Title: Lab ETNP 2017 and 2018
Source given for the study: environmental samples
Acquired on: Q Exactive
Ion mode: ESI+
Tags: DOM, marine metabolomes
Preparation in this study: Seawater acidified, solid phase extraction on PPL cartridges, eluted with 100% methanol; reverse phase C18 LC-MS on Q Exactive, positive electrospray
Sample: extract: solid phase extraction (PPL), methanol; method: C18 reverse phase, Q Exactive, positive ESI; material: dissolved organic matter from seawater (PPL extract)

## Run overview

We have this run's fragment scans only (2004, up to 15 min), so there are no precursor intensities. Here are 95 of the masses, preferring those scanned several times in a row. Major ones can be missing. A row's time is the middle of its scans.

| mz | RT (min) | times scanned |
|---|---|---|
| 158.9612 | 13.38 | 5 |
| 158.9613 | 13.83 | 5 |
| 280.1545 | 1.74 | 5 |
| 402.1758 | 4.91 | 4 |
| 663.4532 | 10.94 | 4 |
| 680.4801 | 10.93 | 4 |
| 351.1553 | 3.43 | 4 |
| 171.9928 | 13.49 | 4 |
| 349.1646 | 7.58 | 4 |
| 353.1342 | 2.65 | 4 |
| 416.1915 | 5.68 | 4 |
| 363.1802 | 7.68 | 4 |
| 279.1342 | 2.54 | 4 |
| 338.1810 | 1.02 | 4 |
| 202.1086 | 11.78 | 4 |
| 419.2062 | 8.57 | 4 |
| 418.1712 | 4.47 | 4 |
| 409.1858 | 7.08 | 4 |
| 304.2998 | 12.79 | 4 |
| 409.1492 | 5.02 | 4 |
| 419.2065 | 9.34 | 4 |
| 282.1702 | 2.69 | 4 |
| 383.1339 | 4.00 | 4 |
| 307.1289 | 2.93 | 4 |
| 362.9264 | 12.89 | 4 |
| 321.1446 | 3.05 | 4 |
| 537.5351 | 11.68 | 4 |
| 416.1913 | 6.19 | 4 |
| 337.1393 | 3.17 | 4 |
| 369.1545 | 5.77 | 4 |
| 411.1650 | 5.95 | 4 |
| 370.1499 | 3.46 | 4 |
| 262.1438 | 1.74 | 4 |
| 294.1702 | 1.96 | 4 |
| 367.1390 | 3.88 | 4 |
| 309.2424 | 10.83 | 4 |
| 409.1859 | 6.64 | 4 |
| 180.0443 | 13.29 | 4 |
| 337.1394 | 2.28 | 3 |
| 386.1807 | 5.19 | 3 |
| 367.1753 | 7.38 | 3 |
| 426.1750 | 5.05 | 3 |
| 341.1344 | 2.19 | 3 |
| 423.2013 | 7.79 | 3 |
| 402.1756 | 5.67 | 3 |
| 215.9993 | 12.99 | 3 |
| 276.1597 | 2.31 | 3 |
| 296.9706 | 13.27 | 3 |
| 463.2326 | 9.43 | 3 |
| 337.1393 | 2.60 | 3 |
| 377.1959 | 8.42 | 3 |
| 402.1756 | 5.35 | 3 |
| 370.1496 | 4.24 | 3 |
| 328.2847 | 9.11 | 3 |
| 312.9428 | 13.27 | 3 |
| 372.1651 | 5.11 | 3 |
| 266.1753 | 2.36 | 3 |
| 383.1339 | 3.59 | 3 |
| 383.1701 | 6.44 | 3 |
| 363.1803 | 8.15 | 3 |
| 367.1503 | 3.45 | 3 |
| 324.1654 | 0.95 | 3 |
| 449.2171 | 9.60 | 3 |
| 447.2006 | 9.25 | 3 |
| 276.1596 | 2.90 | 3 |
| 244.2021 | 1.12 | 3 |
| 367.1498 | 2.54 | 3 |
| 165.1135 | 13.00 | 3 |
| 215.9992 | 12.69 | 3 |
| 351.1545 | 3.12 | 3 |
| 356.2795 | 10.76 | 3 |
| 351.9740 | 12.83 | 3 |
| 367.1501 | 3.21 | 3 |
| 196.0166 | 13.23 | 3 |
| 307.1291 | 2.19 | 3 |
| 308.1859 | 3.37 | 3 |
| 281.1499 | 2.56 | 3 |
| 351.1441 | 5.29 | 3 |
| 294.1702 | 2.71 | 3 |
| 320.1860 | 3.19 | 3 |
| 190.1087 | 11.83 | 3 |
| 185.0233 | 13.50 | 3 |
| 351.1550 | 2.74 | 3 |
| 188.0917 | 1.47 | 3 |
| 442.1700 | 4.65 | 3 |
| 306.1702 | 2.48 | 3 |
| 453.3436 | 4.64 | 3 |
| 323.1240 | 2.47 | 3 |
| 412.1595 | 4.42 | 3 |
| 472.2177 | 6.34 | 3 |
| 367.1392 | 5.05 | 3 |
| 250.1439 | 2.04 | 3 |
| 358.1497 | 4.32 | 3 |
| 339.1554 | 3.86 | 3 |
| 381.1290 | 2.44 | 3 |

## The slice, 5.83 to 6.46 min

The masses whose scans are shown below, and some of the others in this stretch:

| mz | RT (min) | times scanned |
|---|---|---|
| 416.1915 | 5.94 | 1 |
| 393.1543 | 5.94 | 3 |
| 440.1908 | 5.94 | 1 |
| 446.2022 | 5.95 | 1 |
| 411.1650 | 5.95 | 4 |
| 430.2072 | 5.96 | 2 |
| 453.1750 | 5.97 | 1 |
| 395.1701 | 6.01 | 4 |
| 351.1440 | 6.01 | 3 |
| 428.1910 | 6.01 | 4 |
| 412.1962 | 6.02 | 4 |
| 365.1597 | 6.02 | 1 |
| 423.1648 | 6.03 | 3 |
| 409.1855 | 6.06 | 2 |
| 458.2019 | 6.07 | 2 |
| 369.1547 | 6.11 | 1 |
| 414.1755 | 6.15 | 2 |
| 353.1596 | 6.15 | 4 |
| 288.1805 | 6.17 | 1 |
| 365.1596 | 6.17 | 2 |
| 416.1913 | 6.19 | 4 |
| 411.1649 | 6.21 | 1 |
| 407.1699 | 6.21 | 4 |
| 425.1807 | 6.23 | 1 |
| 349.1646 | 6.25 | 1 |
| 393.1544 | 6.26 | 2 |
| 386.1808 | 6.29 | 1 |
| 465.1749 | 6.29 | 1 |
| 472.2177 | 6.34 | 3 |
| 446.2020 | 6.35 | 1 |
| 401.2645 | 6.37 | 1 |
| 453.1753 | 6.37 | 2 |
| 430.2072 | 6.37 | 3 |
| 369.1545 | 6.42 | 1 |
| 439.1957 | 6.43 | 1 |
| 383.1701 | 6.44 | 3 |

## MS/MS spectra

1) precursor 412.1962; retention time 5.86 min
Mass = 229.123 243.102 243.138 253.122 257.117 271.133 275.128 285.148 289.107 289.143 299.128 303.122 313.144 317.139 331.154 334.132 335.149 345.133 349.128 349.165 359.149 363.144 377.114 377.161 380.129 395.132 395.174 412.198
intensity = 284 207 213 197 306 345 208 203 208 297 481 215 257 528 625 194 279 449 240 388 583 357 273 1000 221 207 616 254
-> Likely formula C20H26O8 ([M+NH4]+, ion C20H30NO8+). Estimated probability 0.98.

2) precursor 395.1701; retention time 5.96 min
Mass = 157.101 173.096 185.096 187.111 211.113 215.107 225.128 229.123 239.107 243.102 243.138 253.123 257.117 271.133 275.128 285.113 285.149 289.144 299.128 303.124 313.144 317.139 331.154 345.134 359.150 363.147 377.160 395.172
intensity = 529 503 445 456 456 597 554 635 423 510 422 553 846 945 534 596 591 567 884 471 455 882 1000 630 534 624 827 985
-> Fragments: 331.154 C19H23O5+, 271.133 C17H19O3+. Ion formula C20H27O8+; adduct and structure open. Estimated probability 1.00.

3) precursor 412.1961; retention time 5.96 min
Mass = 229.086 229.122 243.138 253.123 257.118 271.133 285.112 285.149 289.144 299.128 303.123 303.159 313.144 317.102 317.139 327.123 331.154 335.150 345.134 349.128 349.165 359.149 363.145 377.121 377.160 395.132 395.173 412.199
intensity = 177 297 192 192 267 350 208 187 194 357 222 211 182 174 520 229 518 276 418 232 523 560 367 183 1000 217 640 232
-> Likely formula C20H26O8 ([M+NH4]+, ion C20H30NO8+). Estimated probability 0.97.

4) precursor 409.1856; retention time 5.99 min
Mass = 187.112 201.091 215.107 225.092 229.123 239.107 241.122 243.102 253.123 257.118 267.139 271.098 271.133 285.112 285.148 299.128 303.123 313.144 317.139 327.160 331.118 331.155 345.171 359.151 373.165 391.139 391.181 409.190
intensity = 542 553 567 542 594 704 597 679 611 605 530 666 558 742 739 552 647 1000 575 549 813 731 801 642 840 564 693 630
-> Likely formula C21H28O8 ([M+H]+, ion C21H29O8+). Estimated probability 0.95.

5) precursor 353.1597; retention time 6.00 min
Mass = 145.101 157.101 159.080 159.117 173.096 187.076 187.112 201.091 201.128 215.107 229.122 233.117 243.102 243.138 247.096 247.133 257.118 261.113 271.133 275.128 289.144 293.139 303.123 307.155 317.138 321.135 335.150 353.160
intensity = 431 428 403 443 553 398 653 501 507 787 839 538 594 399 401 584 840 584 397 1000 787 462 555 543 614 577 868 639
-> Ion formula C18H25O7+; adduct and structure open. Estimated probability 1.00.

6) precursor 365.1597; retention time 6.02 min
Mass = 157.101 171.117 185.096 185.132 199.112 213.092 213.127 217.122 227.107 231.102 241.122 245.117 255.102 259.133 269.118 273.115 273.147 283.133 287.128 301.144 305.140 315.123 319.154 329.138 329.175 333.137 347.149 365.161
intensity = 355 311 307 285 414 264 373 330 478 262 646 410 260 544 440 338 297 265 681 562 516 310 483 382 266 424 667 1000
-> Fragments: 347.149 C19H23O6+, 287.128 C17H19O4+, 241.122 C16H17O2+. Ion formula C19H25O7+; adduct and structure open. Estimated probability 1.00.

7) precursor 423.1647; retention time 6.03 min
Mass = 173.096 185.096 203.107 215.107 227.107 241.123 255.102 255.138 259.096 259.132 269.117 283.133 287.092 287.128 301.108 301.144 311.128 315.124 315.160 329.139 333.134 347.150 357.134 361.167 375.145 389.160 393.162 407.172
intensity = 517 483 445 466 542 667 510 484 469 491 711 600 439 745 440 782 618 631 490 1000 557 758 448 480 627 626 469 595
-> Fragments: 347.150 C19H23O6+, 329.139 C19H21O5+, 301.144 C18H21O4+, 287.128 C17H19O4+. Tentative composition C21H27O9+. Estimated probability 0.75.

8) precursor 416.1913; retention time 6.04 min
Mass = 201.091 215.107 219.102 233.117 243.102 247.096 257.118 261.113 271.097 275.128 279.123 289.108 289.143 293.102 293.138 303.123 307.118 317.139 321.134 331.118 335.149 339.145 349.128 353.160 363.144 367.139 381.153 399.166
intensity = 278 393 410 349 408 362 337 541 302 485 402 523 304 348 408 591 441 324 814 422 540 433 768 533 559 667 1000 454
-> Likely formula C19H26O9 ([M+NH4]+, ion C19H30NO9+). Estimated probability 0.97.

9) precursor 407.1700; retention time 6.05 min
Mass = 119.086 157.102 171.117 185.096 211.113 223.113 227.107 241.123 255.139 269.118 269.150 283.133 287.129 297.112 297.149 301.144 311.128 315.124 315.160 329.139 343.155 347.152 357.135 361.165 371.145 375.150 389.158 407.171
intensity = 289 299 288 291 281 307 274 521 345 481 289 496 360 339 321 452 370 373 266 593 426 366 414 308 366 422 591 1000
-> Assigned ions: 329.139 C19H21O5+, 283.133 C18H19O3+, 241.123 C16H17O2+. Likely formula C21H26O8 ([M+H]+, ion C21H27O8+). Estimated probability 0.92.

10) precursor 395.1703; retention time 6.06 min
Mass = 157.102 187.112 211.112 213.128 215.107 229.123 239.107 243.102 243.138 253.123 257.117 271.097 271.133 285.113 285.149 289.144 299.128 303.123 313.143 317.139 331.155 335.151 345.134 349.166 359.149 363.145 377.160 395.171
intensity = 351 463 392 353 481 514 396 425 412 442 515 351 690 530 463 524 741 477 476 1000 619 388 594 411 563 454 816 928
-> Ion formula C20H27O8+; adduct and structure open. Estimated probability 1.00.

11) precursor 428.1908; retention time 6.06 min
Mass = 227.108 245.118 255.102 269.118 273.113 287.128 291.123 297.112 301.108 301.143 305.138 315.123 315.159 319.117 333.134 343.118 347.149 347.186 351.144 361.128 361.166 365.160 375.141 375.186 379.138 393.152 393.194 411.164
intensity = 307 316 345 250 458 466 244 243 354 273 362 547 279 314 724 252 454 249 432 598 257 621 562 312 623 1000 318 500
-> Mass differences fit NH3 to 411.164. Assigned product ions: 411.164 C20H27O9+, 379.138 C19H23O8+, 365.160 C19H25O7+, 361.128 C19H21O7+, 333.134 C18H21O6+, 315.123 C18H19O5+. Likely formula C20H26O9 ([M+NH4]+, ion C20H30NO9+). Estimated probability 0.96.

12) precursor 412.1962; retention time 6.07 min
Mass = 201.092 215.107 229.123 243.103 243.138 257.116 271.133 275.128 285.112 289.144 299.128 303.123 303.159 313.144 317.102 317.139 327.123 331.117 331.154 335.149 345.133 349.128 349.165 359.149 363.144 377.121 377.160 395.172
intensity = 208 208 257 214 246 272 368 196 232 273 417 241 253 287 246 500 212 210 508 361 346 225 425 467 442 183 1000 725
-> Peaks explained: 377.160 C20H25O7+, 359.149 C20H23O6+, 331.154 C19H23O5+, 317.139 C18H21O5+. Likely formula C20H26O8 ([M+NH4]+, ion C20H30NO8+). Estimated probability 0.97.

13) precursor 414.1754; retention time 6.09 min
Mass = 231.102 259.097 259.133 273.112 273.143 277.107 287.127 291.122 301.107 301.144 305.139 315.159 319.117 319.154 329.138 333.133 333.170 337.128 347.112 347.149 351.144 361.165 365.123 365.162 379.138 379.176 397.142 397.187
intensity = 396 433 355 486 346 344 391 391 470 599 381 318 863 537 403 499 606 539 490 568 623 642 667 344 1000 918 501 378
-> Assigned product ions: 379.138 C19H23O8+, 365.123 C18H21O8+, 351.144 C18H23O7+, 337.128 C17H21O7+, 319.117 C17H19O6+, 301.144 C18H21O4+. Likely formula C19H24O9 ([M+NH4]+, ion C19H28NO9+). Estimated probability 1.00.

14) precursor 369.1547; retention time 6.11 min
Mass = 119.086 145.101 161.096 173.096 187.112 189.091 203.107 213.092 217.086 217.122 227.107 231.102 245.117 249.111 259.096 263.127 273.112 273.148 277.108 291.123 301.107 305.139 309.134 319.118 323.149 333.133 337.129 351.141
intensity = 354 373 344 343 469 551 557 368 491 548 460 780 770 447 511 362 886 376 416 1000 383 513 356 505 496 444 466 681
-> Likely formula C18H24O8 ([M+H]+, ion C18H25O8+). Estimated probability 0.90.

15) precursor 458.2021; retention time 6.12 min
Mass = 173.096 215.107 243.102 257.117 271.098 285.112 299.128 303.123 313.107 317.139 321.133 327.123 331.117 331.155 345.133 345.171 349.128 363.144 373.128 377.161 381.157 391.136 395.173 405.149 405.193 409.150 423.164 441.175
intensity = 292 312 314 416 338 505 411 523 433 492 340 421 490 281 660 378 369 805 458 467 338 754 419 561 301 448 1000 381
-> Likely formula C21H28O10 ([M+NH4]+, ion C21H32NO10+). Estimated probability 0.96.

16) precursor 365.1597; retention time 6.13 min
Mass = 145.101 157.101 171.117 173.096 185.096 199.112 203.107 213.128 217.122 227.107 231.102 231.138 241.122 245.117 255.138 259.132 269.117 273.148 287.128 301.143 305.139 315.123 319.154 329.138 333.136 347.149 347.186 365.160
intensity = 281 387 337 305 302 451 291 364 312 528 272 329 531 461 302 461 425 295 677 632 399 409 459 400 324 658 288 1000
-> Fragments: 347.149 C19H23O6+, 287.128 C17H19O4+. Ion formula C19H25O7+; adduct and structure open. Estimated probability 1.00.

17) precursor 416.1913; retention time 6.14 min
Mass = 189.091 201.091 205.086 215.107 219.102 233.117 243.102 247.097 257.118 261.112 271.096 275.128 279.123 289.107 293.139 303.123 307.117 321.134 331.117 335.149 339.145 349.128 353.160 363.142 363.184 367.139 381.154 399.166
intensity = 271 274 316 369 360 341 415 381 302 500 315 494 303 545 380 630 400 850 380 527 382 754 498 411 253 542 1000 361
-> Likely formula C19H26O9 ([M+NH4]+, ion C19H30NO9+). Estimated probability 0.96.

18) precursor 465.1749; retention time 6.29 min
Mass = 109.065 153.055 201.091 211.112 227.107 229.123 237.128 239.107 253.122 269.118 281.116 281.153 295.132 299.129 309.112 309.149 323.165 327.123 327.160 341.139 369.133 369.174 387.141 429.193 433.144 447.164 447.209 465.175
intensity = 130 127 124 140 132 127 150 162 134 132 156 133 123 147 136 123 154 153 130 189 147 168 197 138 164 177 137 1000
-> Mass differences fit H2O to 447.164. Tentative composition C23H29O10+. Estimated probability 0.61.

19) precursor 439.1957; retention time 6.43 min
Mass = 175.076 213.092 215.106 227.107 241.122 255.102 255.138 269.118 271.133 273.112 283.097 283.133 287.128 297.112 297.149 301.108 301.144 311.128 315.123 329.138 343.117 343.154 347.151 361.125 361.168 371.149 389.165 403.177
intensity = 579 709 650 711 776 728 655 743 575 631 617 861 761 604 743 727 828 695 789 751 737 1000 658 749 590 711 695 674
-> Likely formula C22H30O9 ([M+H]+, ion C22H31O9+). Estimated probability 0.78.

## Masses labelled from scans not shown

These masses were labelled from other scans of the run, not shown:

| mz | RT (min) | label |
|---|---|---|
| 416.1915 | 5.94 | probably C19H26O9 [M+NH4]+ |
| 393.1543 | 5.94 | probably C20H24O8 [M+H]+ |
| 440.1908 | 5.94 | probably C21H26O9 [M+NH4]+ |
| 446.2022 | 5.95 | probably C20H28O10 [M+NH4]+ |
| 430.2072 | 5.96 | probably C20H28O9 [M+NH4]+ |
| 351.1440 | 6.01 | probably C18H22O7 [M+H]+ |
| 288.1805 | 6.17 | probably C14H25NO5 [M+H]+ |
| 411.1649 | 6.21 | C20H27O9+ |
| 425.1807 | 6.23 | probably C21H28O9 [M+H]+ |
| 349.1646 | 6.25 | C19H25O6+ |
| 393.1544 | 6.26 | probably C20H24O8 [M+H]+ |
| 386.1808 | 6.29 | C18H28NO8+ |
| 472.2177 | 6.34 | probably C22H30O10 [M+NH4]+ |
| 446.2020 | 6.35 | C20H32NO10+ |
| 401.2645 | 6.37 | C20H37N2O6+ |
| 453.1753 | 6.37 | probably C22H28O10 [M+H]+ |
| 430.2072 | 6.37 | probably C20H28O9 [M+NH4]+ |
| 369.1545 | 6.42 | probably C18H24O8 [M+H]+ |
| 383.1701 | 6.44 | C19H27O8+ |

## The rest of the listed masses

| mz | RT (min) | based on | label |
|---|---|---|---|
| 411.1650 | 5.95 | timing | probably [M+H-H2O]+ of the molecule that gives 446.2022 (C20H28O10) |
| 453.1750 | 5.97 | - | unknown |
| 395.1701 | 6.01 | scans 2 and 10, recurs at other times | C20H27O8+ (perhaps background, or a peak's tail) |
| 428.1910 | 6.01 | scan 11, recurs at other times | probably C20H26O9 [M+NH4]+ (perhaps background, or a peak's tail) |
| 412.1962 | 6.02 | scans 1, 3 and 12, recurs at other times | probably C20H26O8 [M+NH4]+ (perhaps background, or a peak's tail) |
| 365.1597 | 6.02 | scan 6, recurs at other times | C19H25O7+ (perhaps background, or a peak's tail) |
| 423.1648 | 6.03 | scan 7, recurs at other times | tentatively C21H27O9+ (perhaps background, or a peak's tail) |
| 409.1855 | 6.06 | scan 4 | probably C21H28O8 [M+H]+ |
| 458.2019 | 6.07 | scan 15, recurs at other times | probably C21H28O10 [M+NH4]+ (perhaps background, or a peak's tail) |
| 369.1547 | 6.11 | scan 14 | probably C18H24O8 [M+H]+ |
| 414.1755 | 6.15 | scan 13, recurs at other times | probably C19H24O9 [M+NH4]+ (perhaps background, or a peak's tail) |
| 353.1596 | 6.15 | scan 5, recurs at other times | C18H25O7+ (perhaps background, or a peak's tail) |
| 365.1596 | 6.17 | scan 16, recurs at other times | C19H25O7+ (perhaps background, or a peak's tail) |
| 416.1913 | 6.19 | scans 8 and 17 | probably C19H26O9 [M+NH4]+ |
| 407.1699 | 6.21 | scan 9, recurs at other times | probably C21H26O8 [M+H]+ (perhaps background, or a peak's tail) |
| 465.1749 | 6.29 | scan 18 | tentatively C23H29O10+ |
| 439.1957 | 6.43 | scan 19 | probably C22H30O9 [M+H]+ |

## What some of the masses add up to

- At 5.95 min, 2 masses probably come from one molecule, C20H28O10: 446.2022 [M+NH4]+ and 411.1650 [M+H-H2O]+.